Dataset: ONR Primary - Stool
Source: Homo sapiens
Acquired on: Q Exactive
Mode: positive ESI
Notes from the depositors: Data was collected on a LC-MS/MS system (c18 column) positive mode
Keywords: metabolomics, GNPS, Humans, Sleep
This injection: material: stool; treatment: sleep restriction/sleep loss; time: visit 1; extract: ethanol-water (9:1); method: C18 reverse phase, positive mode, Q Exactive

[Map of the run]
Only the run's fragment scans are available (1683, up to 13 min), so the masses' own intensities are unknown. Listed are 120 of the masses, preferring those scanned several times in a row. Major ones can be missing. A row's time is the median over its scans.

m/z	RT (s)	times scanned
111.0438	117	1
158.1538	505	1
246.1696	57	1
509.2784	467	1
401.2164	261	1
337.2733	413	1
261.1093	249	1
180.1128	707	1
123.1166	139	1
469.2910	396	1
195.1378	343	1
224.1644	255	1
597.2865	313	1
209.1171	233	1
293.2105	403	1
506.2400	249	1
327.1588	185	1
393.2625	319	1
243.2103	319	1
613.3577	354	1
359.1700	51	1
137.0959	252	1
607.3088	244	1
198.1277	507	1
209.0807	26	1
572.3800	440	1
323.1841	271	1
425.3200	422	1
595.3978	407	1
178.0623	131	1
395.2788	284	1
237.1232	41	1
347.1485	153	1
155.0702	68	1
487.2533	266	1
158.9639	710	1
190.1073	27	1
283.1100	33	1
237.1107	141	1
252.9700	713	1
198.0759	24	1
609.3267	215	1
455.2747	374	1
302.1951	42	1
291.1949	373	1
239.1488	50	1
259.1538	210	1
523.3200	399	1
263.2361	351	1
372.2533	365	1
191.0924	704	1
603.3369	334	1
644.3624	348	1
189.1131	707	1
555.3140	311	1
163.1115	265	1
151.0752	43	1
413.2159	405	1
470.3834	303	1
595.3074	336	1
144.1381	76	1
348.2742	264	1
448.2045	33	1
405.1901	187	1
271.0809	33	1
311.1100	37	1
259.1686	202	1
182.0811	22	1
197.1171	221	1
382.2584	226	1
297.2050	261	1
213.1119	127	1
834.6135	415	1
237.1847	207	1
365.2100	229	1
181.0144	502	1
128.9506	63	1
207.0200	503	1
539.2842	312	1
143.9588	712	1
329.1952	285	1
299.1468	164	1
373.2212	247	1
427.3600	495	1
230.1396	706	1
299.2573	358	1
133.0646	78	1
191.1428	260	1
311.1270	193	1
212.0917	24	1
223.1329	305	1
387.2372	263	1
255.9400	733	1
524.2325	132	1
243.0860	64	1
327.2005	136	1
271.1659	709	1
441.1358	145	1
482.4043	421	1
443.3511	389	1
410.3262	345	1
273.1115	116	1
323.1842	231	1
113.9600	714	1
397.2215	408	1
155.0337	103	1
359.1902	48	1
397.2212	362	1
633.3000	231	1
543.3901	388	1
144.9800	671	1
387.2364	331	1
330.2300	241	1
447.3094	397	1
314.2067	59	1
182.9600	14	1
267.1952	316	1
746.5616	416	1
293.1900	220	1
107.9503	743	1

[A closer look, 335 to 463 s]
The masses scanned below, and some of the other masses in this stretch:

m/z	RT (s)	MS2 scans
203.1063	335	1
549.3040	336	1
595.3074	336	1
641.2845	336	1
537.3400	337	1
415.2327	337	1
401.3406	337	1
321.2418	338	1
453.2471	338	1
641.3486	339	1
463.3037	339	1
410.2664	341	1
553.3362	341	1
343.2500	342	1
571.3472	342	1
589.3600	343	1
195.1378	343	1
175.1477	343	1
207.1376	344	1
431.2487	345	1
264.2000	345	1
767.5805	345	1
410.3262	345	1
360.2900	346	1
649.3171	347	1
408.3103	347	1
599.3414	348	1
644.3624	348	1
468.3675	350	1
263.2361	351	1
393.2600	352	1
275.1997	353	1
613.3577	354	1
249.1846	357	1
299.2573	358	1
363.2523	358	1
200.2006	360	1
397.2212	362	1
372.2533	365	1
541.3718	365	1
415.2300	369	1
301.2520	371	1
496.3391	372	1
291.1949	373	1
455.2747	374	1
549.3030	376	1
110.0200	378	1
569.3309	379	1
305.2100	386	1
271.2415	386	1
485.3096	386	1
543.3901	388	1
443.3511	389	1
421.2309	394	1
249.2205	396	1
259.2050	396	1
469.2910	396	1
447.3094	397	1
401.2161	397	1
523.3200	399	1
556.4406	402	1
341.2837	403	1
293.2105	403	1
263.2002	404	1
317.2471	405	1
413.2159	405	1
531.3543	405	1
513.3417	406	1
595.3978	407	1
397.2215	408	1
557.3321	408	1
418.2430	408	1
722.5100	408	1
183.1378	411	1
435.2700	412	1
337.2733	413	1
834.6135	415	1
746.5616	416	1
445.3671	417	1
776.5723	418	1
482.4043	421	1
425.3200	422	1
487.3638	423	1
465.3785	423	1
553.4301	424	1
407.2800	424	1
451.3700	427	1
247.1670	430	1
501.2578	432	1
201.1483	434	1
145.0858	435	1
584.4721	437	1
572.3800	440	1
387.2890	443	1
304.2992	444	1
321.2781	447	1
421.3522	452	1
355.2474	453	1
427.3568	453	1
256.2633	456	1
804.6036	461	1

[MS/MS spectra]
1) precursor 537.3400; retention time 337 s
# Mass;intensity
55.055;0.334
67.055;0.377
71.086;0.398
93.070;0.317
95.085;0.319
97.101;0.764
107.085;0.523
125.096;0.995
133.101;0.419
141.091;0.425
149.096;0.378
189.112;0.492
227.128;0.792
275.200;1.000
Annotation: Tentative composition C30H49O8+. This scan alone may not settle the call.
Assigned peaks:
  275.200 = C18H27O2+
  227.128 = C12H19O4+
  189.112 = C9H17O4+
  149.096 = C10H13O+
  141.091 = C8H13O2+
  133.101 = C10H13+
  125.096 = C8H13O+
  107.085 = C8H11+
  97.101 = C7H13+
  95.085 = C7H11+
  93.070 = C7H9+
  71.086 = C5H11+
  67.055 = C5H7+
  55.055 = C4H7+

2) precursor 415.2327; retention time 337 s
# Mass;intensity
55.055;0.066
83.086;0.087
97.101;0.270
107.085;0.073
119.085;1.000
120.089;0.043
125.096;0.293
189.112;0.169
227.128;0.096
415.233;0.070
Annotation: Composition C21H35O8+; not identified further. This scan alone may not settle the call.
Assigned peaks:
  415.233 = precursor
  227.128 = C12H19O4+
  189.112 = C9H17O4+
  125.096 = C8H13O+
  119.085 = C9H11+
  107.085 = C8H11+
  97.101 = C7H13+
  83.086 = C6H11+
  55.055 = C4H7+

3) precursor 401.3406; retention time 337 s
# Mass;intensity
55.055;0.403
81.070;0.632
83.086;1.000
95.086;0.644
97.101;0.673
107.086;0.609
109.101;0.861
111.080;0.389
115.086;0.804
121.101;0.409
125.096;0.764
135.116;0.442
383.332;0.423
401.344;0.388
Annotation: Neutral losses: H2O to 383.332. Low-mass fragments fit 135.116 C10H15+, 125.096 C8H13O+, 121.101 C9H13+, 115.086 C5H11N2O+, 111.080 C7H11O+, 109.101 C8H13+, 107.086 C8H11+, 97.101 C7H13+, 95.086 C7H11+, 83.086 C6H11+, 81.070 C6H9+, 55.055 C4H7+.

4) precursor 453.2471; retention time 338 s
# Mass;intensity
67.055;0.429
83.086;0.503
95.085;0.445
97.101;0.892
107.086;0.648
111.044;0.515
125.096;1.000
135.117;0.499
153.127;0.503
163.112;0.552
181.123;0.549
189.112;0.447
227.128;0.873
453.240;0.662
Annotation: The ion at 227.128 would be the monomer if this is a proton-bound dimer. Tentative formulas, best first: C24H37O8+ 0.77. Under C24H37O8+: peaks explained: 227.128 C12H19O4+, 189.112 C9H17O4+, 181.123 C11H17O2+, 163.112 C11H15O+, 153.127 C10H17O+, 135.117 C10H15+, 125.096 C8H13O+, 111.044 C6H7O2+, 107.086 C8H11+, 97.101 C7H13+, 95.085 C7H11+, 83.086 C6H11+, 67.055 C5H7+.

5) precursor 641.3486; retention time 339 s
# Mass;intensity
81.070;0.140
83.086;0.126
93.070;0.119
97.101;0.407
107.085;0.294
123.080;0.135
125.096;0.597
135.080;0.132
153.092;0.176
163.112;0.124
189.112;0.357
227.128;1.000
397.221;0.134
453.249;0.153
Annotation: Low-mass fragments fit 163.112 C11H15O+, 135.080 C9H11O+, 125.096 C8H13O+, 123.080 C8H11O+, 107.085 C8H11+, 97.101 C7H13+, 93.070 C7H9+, 83.086 C6H11+, 81.070 C6H9+.

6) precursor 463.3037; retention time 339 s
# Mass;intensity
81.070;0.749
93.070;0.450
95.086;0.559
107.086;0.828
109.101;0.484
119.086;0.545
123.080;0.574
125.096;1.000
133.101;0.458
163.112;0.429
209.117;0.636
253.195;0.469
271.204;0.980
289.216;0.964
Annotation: Tentative composition C27H43O6+.
Assigned peaks:
  289.216 = C19H29O2+
  253.195 = C19H25+
  209.117 = C12H17O3+
  163.112 = C11H15O+
  133.101 = C10H13+
  125.096 = C8H13O+
  123.080 = C8H11O+
  119.086 = C9H11+
  109.101 = C8H13+
  107.086 = C8H11+
  95.086 = C7H11+
  93.070 = C7H9+
  81.070 = C6H9+

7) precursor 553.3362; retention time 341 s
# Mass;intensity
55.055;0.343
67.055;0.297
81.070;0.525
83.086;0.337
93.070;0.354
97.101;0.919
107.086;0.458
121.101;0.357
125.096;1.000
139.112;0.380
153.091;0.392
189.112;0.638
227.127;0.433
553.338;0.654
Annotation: Tentative formulas, best first: C30H49O9+ 0.88. Under C30H49O9+: peaks explained: 227.127 C12H19O4+, 189.112 C9H17O4+, 153.091 C9H13O2+, 139.112 C9H15O+, 125.096 C8H13O+, 121.101 C9H13+, 107.086 C8H11+, 97.101 C7H13+, 93.070 C7H9+, 83.086 C6H11+, 81.070 C6H9+, 67.055 C5H7+, 55.055 C4H7+.

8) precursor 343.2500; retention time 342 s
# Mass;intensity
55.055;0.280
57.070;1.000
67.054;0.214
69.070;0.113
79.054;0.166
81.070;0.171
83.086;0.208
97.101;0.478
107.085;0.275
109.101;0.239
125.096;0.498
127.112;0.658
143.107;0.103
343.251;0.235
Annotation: Low-mass fragments fit 143.107 C8H15O2+, 127.112 C8H15O+, 125.096 C8H13O+, 109.101 C8H13+, 107.085 C8H11+, 97.101 C7H13+, 83.086 C6H11+, 81.070 C6H9+, 79.054 C6H7+, 69.070 C5H9+, 67.054 C5H7+, 57.070 C4H9+, 55.055 C4H7+.

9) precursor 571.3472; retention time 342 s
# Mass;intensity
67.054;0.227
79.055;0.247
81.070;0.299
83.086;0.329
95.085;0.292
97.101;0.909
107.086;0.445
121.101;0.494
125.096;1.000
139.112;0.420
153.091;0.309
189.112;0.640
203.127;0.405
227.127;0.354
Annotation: Tentative formulas, best first: C30H51O10+ 0.84. Under C30H51O10+: fragment formulas: 227.127 C12H19O4+, 203.127 C10H19O4+, 189.112 C9H17O4+, 153.091 C9H13O2+, 139.112 C9H15O+, 125.096 C8H13O+, 121.101 C9H13+, 107.086 C8H11+, 97.101 C7H13+, 95.085 C7H11+, 83.086 C6H11+, 81.070 C6H9+, 79.055 C6H7+, 67.054 C5H7+.

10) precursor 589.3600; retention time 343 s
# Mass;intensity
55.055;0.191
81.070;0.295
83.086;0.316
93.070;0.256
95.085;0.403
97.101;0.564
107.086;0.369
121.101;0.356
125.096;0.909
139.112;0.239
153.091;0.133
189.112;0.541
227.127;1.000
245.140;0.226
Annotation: Low-mass fragments fit 153.091 C9H13O2+, 139.112 C9H15O+, 125.096 C8H13O+, 121.101 C9H13+, 107.086 C8H11+, 97.101 C7H13+, 95.085 C7H11+, 93.070 C7H9+, 83.086 C6H11+, 81.070 C6H9+, 55.055 C4H7+. Tentative formulas, best first: C31H49N4O7+ 0.09.

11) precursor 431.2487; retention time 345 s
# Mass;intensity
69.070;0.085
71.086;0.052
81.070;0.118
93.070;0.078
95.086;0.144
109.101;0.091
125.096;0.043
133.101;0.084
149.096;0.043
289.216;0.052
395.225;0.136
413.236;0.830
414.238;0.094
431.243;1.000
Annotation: Low-mass fragments fit 149.096 C10H13O+, 133.101 C10H13+, 125.096 C8H13O+, 109.101 C8H13+, 95.086 C7H11+, 93.070 C7H9+, 81.070 C6H9+, 71.086 C5H11+, 69.070 C5H9+.

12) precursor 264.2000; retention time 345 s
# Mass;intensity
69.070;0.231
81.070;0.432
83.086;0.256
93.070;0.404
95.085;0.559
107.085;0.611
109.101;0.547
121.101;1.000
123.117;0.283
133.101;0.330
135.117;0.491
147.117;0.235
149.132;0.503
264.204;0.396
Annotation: Not annotated.

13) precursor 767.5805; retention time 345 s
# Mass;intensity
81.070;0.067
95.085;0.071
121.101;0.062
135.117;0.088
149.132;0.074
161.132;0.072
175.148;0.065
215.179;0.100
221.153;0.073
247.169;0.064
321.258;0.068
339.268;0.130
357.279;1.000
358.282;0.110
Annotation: Tentatively CC(CCC(=O)OC1CCC2(C)C(CCC3C2CC(O)C2(C)C(C(C)CCC(=O)O)CCC32)C1)C1CCC2C3CCC4CC(O)CCC4(C)C3CC(O)C12C or a related isomer (C48H78O7, [M+H]+). Likely class: Steroids and steroid derivatives.
Assigned peaks:
  357.279 = C24H37O2+
  339.268 = C24H35O+
  321.258 = C24H33+
  247.169 = C16H23O2+
  221.153 = C14H21O2+
  215.179 = C16H23+
  175.148 = C13H19+
  161.132 = C12H17+
  149.132 = C11H17+
  135.117 = C10H15+
  121.101 = C9H13+
  95.085 = C7H11+
  81.070 = C6H9+

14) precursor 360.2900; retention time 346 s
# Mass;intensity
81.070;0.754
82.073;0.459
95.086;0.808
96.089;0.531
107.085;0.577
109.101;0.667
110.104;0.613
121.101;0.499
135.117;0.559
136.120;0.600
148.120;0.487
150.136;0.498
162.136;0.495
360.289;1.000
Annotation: Low-mass fragments fit 135.117 C10H15+, 121.101 C9H13+, 109.101 C8H13+, 107.085 C8H11+, 95.086 C7H11+, 81.070 C6H9+. Tentative formulas, best first: C23H38NO2+ 0.22.

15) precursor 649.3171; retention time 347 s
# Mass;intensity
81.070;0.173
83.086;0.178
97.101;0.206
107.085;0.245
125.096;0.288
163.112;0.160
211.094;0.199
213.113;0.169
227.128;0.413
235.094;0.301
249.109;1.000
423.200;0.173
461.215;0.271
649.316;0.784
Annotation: Low-mass fragments fit 163.112 C11H15O+, 125.096 C8H13O+, 107.085 C8H11+, 97.101 C7H13+, 83.086 C6H11+, 81.070 C6H9+. Tentative formulas, best first: C32H50NaO12+ 0.16.

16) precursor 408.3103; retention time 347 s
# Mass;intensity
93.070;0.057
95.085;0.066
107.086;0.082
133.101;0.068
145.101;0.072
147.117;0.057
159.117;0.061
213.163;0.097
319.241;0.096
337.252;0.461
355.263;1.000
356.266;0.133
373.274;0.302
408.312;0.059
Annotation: Tentatively 7alpha-hydroxy-3-oxo-5beta-cholan-24-oate, CC(CCC(=O)O)C1CCC2C3C(O)CC4CC(=O)CCC4(C)C3CCC12C or a related isomer (C24H38O4, [M+NH4]+). Likely class: Steroids and steroid derivatives.
Assigned peaks:
  408.312 = precursor
  373.274 = C24H37O3+ (H2O + NH3 lost)
  355.263 = C24H35O2+ (2 H2O + NH3 lost)
  337.252 = C24H33O+
  213.163 = C16H21+
  159.117 = C12H15+
  147.117 = C11H15+
  145.101 = C11H13+
  133.101 = C10H13+
  107.086 = C8H11+
  95.085 = C7H11+
  93.070 = C7H9+

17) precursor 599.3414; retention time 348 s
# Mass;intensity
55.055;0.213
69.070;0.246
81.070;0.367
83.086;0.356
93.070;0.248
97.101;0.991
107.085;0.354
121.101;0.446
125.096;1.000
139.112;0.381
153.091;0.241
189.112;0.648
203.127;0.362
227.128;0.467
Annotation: Tentative composition C31H51O11+.
Assigned peaks:
  227.128 = C12H19O4+
  203.127 = C10H19O4+
  189.112 = C9H17O4+
  153.091 = C9H13O2+
  139.112 = C9H15O+
  125.096 = C8H13O+
  121.101 = C9H13+
  107.085 = C8H11+
  97.101 = C7H13+
  93.070 = C7H9+
  83.086 = C6H11+
  81.070 = C6H9+
  69.070 = C5H9+
  55.055 = C4H7+

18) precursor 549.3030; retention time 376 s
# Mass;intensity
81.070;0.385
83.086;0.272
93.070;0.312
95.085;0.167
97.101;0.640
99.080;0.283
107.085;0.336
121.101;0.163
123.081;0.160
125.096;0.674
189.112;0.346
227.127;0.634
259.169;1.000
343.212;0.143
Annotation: Low-mass fragments fit 125.096 C8H13O+, 123.081 C8H11O+, 121.101 C9H13+, 107.085 C8H11+, 99.080 C6H11O+, 97.101 C7H13+, 95.085 C7H11+, 93.070 C7H9+, 83.086 C6H11+, 81.070 C6H9+. Tentative formulas, best first: C28H46NaO9+ 0.33.

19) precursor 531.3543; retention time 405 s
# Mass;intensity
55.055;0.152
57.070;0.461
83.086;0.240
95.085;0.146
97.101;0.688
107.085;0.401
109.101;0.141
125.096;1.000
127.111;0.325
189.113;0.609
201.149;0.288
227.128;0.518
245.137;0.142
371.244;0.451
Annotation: Tentative composition C28H51O9+.
Assigned peaks:
  371.244 = C20H35O6+
  245.137 = C12H21O5+
  227.128 = C12H19O4+
  201.149 = C11H21O3+
  189.113 = C9H17O4+
  127.111 = C8H15O+
  125.096 = C8H13O+
  109.101 = C8H13+
  107.085 = C8H11+
  97.101 = C7H13+
  95.085 = C7H11+
  83.086 = C6H11+
  57.070 = C4H9+
  55.055 = C4H7+

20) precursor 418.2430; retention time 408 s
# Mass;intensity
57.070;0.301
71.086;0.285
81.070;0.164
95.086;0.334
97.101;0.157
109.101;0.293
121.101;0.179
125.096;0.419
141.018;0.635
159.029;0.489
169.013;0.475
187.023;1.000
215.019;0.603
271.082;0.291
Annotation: Tentative composition C20H36NO8+.
Assigned peaks:
  215.019 = C8H7O7+
  187.023 = C7H7O6+
  169.013 = C7H5O5+
  159.029 = C6H7O5+
  141.018 = C6H5O4+
  125.096 = C8H13O+
  121.101 = C9H13+
  109.101 = C8H13+
  97.101 = C7H13+
  95.086 = C7H11+
  81.070 = C6H9+
  71.086 = C5H11+
  57.070 = C4H9+

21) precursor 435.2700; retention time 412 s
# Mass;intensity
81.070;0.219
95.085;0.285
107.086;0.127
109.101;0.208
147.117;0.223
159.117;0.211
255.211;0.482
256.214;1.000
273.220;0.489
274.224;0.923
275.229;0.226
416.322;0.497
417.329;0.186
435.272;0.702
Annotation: Low-mass fragments fit 159.117 C12H15+, 147.117 C11H15+, 109.101 C8H13+, 107.086 C8H11+, 95.085 C7H11+, 81.070 C6H9+.

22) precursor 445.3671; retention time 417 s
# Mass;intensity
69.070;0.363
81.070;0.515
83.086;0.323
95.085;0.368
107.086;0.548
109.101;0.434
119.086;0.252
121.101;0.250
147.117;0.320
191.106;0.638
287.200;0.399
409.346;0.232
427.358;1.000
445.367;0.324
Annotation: Level 3: related to the [M+H]+ ion of Ergosterol peroxide, CC(C)C(C)C=CC(C)C1CCC2C1(C)CCC1C23C=CC2(CC(O)CCC12C)OO3, with +CH4 (+16.0313 Da). Likely C29H48O3, observed as [M+H]+. Treat the relationship as a lead only.
Assigned peaks:
  445.367 = precursor
  427.358 = C29H47O2+ (H2O lost)
  409.346 = C29H45O+ (2 H2O lost)
  191.106 = C12H15O2+
  147.117 = C11H15+
  121.101 = C9H13+
  119.086 = C9H11+
  109.101 = C8H13+
  107.086 = C8H11+
  95.085 = C7H11+
  83.086 = C6H11+
  81.070 = C6H9+
  69.070 = C5H9+

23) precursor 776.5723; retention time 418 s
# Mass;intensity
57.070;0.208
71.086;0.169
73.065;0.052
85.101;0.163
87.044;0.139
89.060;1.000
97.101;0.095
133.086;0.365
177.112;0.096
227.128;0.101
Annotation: Ion C38H82NO14+, likely [M+NH4]+ of C38H78O14; structure open. Likely class: Organooxygen compounds.
Chance of each structure for C38H78O14 [M+NH4]+:
  CCCCCCCCCCCCOCCOCCOCCOCCOCCOCCOCCOCCOCCOCCOCCOCCOCCO 47%
  not listed 53%
Assigned peaks:
  227.128 = C12H19O4+
  177.112 = C8H17O4+
  133.086 = C6H13O3+
  97.101 = C7H13+
  89.060 = C4H9O2+
  87.044 = C4H7O2+
  85.101 = C6H13+
  73.065 = C4H9O+
  71.086 = C5H11+
  57.070 = C4H9+

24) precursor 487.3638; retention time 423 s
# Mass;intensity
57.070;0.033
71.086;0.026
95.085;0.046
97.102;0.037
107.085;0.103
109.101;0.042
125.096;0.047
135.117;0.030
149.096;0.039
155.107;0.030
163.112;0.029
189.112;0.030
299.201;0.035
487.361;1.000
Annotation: Low-mass fragments fit 163.112 C11H15O+, 155.107 C9H15O2+, 149.096 C10H13O+, 135.117 C10H15+, 125.096 C8H13O+, 109.101 C8H13+, 107.085 C8H11+, 97.102 C7H13+, 95.085 C7H11+, 71.086 C5H11+, 57.070 C4H9+. Tentative formulas, best first: C28H47N4O3+ 0.26; C27H51O7+ 0.18.

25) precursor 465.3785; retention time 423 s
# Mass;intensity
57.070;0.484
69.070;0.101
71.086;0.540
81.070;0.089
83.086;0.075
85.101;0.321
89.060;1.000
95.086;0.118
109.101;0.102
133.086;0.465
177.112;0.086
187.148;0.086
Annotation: Composition C25H53O7+; not identified further. Likely class: Organooxygen compounds.
Assigned peaks:
  187.148 = C14H19+
  109.101 = C8H13+
  95.086 = C7H11+
  85.101 = C6H13+
  83.086 = C6H11+
  81.070 = C6H9+
  71.086 = C5H11+
  69.070 = C5H9+
  57.070 = C4H9+

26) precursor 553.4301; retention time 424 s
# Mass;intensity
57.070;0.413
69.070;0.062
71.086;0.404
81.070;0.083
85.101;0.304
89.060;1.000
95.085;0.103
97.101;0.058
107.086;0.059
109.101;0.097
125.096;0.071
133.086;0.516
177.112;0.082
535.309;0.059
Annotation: Ion C29H61O9+, likely [M+H]+ of C29H60O9; structure open. Likely class: Organooxygen compounds.
Chance of each structure for C29H60O9 [M+H]+:
  CCCCCCCCCCCCCOCCOCCOCCOCCOCCOCCOCCOCCO 27%
  CCCCCCC(C)CCCCCOCCOCCOCCOCCOCCOCCOCCOCCO (in silico) 3%
  not listed 70%
Assigned peaks:
  177.112 = C8H17O4+
  133.086 = C6H13O3+
  125.096 = C8H13O+
  109.101 = C8H13+
  107.086 = C8H11+
  97.101 = C7H13+
  95.085 = C7H11+
  89.060 = C4H9O2+
  85.101 = C6H13+
  81.070 = C6H9+
  71.086 = C5H11+
  69.070 = C5H9+
  57.070 = C4H9+

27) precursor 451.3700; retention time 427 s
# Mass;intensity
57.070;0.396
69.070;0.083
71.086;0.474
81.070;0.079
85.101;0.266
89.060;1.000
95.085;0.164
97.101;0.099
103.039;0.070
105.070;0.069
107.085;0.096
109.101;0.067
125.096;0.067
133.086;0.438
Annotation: Low-mass fragments fit 133.086 C6H13O3+, 125.096 C8H13O+, 109.101 C8H13+, 107.085 C8H11+, 105.070 C8H9+, 103.039 C4H7O3+, 97.101 C7H13+, 95.085 C7H11+, 89.060 C4H9O2+, 85.101 C6H13+, 81.070 C6H9+, 71.086 C5H11+, 69.070 C5H9+, 57.070 C4H9+. Commonly read as 133.086 (polyethylene glycol unit), 89.060 (polyethylene glycol unit), though other structures fit.

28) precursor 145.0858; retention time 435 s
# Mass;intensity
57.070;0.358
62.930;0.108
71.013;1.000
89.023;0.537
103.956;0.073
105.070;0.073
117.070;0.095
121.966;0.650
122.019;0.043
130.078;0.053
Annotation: Ion C7H13O3+, likely [M+H]+ of C7H12O3; structure open.
Chance of each structure for C7H12O3 [M+H]+:
  butyl 3-oxopropanoate, CCCCOC(=O)CC=O 45%
  not listed 55%
Assigned peaks:
  89.023 = C3H5O3+ (C4H8 lost)
  71.013 = C3H3O2+ (C4H10O lost)
  57.070 = C4H9+ (C3H4O3 lost)

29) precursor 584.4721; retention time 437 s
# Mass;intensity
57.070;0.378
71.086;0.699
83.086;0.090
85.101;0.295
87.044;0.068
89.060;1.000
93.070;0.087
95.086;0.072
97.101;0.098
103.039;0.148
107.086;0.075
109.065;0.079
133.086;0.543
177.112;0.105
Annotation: Ion C30H66NO9+, likely [M+NH4]+ of C30H62O9; structure open. Likely class: Organooxygen compounds.
Chance of each structure for C30H62O9 [M+NH4]+:
  CCCCCCCCCCCCCCOCCOCCOCCOCCOCCOCCOCCOCCO 50%
  not listed 50%
Assigned peaks:
  177.112 = C8H17O4+
  133.086 = C6H13O3+
  109.065 = C7H9O+
  107.086 = C8H11+
  103.039 = C4H7O3+
  97.101 = C7H13+
  95.086 = C7H11+
  93.070 = C7H9+
  89.060 = C4H9O2+
  87.044 = C4H7O2+
  85.101 = C6H13+
  83.086 = C6H11+
  71.086 = C5H11+
  57.070 = C4H9+

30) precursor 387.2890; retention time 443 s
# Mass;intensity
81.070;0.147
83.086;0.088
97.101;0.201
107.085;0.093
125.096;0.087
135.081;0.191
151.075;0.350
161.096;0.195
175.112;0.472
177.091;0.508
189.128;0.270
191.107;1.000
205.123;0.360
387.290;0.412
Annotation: Tentative composition C25H39O3+. Possibly formed in the source.
Assigned peaks:
  387.290 = precursor
  205.123 = C13H17O2+
  191.107 = C12H15O2+
  189.128 = C13H17O+
  177.091 = C11H13O2+
  175.112 = C12H15O+
  161.096 = C11H13O+
  151.075 = C9H11O2+
  135.081 = C9H11O+
  125.096 = C8H13O+
  107.085 = C8H11+
  97.101 = C7H13+
  83.086 = C6H11+
  81.070 = C6H9+

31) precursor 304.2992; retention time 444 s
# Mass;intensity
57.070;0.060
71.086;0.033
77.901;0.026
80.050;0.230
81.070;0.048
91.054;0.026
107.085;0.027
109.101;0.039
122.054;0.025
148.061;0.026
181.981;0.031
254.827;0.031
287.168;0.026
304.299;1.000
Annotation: Composition C21H38N+; not identified further.
Assigned peaks:
  304.299 = precursor
  109.101 = C8H13+
  107.085 = C8H11+
  91.054 = C7H7+
  81.070 = C6H9+
  80.050 = C5H6N+
  71.086 = C5H11+
  57.070 = C4H9+

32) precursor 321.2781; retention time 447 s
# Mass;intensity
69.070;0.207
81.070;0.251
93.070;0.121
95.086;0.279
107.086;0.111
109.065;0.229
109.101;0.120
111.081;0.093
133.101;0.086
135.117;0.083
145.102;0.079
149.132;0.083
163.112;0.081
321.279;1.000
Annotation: Ion C21H37O2+, likely [M+H]+ of C21H36O2; structure open.
Chance of each structure for C21H36O2 [M+H]+:
  pregnanediol, CC(O)C1CCC2C3CCC4CC(O)CCC4(C)C3CCC12C 17%
  1-hydroxyhenicosa-2,5,12-trien-4-one, CCCCCCCCC=CCCCCCC=CC(=O)C=CCO 12%
  11-(3-methyl-5-pentylfuran-2-yl)undecanal, CCCCCc1cc(C)c(CCCCCCCCCCC=O)o1 4%
  not listed 67%
Assigned peaks:
  321.279 = precursor
  163.112 = C11H15O+
  149.132 = C11H17+
  145.102 = C11H13+
  135.117 = C10H15+
  133.101 = C10H13+
  111.081 = C7H11O+
  109.101 = C8H13+
  109.065 = C7H9O+
  107.086 = C8H11+
  95.086 = C7H11+
  93.070 = C7H9+
  81.070 = C6H9+
  69.070 = C5H9+

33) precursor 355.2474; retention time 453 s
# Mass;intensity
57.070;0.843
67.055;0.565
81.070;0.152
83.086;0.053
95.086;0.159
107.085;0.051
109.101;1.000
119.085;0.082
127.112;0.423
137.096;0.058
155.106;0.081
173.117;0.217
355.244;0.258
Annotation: Tentative composition C20H35O5+.
Assigned peaks:
  355.244 = precursor
  173.117 = C9H17O3+
  155.106 = C9H15O2+
  137.096 = C9H13O+
  127.112 = C8H15O+
  119.085 = C9H11+
  109.101 = C8H13+
  107.085 = C8H11+
  95.086 = C7H11+
  83.086 = C6H11+
  81.070 = C6H9+
  67.055 = C5H7+
  57.070 = C4H9+

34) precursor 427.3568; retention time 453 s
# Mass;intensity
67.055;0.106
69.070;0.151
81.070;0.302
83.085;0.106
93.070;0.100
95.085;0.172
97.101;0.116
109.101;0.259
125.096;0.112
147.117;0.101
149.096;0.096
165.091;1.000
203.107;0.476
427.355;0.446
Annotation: Composition C29H47O2+; not identified further.
Assigned peaks:
  427.355 = precursor
  203.107 = C13H15O2+
  165.091 = C10H13O2+
  149.096 = C10H13O+
  147.117 = C11H15+
  125.096 = C8H13O+
  109.101 = C8H13+
  97.101 = C7H13+
  95.085 = C7H11+
  93.070 = C7H9+
  83.085 = C6H11+
  81.070 = C6H9+
  69.070 = C5H9+
  67.055 = C5H7+

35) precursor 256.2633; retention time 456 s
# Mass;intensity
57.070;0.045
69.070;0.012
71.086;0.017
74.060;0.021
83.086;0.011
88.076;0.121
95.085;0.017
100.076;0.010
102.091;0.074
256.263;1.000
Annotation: Neutral formula C16H33NO ([M+H]+); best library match Palmitamide, SMILES C(CCCCCC)CCCCCCCCC(N)=O. Lipid shorthand: FA 16:0 amide. The spectrum does not place double bonds or branches. Compound class: Lipids and lipid-like molecules / Fatty Acyls.
Assigned peaks:
  256.263 = precursor
  102.091 = C5H12NO+
  100.076 = C5H10NO+
  95.085 = C7H11+
  88.076 = C4H10NO+
  83.086 = C6H11+
  74.060 = C3H8NO+
  71.086 = C5H11+
  69.070 = C5H9+
  57.070 = C4H9+

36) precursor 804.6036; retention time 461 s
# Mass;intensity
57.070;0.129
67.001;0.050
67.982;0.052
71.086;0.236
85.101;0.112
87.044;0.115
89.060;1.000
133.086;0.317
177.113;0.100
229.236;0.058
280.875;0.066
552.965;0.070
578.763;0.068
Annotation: Ion C40H86NO14+, likely [M+NH4]+ of C40H82O14; structure open. Likely class: Organooxygen compounds.
Chance of each structure for C40H82O14 [M+NH4]+:
  CCCCCCCCCCCCCCOCCOCCOCCOCCOCCOCCOCCOCCOCCOCCOCCOCCOCCO 51%
  not listed 49%
Assigned peaks:
  133.086 = C6H13O3+
  89.060 = C4H9O2+
  87.044 = C4H7O2+
  85.101 = C6H13+
  71.086 = C5H11+
  57.070 = C4H9+

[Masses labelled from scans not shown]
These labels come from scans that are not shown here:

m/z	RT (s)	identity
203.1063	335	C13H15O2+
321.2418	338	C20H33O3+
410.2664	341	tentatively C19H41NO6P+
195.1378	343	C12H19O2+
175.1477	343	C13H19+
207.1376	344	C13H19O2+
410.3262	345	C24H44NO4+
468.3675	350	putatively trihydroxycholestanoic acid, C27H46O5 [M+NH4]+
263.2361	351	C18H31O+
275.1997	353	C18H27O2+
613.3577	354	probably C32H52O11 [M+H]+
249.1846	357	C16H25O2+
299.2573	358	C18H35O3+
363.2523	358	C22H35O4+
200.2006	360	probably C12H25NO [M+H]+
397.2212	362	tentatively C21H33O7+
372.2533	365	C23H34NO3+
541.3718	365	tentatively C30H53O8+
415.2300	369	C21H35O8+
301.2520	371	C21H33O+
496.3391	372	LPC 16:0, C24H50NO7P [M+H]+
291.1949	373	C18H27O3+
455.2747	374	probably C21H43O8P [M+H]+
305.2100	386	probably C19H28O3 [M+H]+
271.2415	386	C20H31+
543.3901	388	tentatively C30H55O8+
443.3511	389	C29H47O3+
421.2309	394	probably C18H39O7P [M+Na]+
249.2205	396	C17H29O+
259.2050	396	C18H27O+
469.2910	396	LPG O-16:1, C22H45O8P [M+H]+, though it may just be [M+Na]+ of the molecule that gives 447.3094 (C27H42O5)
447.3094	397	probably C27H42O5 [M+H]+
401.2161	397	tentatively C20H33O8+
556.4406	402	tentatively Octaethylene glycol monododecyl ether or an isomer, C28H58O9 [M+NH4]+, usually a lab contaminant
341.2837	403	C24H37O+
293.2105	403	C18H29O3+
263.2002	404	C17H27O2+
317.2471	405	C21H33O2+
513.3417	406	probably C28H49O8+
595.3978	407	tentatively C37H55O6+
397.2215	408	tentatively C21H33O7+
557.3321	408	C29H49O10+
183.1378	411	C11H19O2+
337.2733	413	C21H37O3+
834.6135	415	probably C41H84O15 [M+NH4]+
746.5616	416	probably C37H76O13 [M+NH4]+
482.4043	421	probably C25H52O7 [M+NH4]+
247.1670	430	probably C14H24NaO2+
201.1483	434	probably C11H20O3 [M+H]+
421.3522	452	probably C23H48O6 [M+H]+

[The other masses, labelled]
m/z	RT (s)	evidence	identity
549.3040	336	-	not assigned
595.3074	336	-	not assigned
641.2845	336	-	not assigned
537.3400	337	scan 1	tentatively C30H49O8+
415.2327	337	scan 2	probably C21H35O8+
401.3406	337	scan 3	not assigned
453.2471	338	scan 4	not assigned
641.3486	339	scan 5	not assigned
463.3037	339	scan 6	tentatively C27H43O6+
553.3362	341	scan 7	not assigned
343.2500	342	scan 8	not assigned
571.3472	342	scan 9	not assigned
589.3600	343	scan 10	not assigned
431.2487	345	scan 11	not assigned
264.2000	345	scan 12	not assigned
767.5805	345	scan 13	tentatively CC(CCC(=O)OC1CCC2(C)C(CCC3C2CC(O)C2(C)C(C(C)CCC(=O)O)CCC32)C1)C1CCC2C3CCC4CC(O)CCC4(C)C3CC(O)C12C or an isomer, C48H78O7 [M+H]+
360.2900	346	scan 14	not assigned
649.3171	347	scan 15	not assigned
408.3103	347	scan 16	tentatively 7alpha-hydroxy-3-oxo-5beta-cholan-24-oate or an isomer, C24H38O4 [M+NH4]+
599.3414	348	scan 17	tentatively C31H51O11+
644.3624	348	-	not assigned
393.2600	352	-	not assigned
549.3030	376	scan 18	not assigned
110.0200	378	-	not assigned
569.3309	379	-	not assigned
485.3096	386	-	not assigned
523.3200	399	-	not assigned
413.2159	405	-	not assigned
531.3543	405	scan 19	tentatively C28H51O9+
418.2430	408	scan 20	tentatively C20H36NO8+
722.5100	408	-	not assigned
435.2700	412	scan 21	not assigned
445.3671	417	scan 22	probably C29H48O3 [M+H]+
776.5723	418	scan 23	probably C38H78O14 [M+NH4]+, in a PEG-type series, so probably a contaminant
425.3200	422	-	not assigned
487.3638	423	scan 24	not assigned
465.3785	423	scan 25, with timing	probably [M+H]+ of the molecule that gives 482.4043 (C25H52O7)
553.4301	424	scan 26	probably C29H60O9 [M+H]+
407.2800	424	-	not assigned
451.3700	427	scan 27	not assigned
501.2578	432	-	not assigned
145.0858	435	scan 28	probably C7H12O3 [M+H]+
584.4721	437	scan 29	probably C30H62O9 [M+NH4]+
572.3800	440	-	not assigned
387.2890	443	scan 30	tentatively C25H39O3+
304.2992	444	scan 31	C21H38N+
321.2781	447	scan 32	probably C21H36O2 [M+H]+
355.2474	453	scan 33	tentatively C20H35O5+
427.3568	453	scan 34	C29H47O2+
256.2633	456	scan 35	putatively Palmitamide or an isomer, C16H33NO [M+H]+, usually a lab contaminant
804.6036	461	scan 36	probably C40H82O14 [M+NH4]+

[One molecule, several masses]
- At 421 s, 2 masses probably come from one molecule, C25H52O7: 482.4043 [M+NH4]+ and 465.3785 [M+H]+.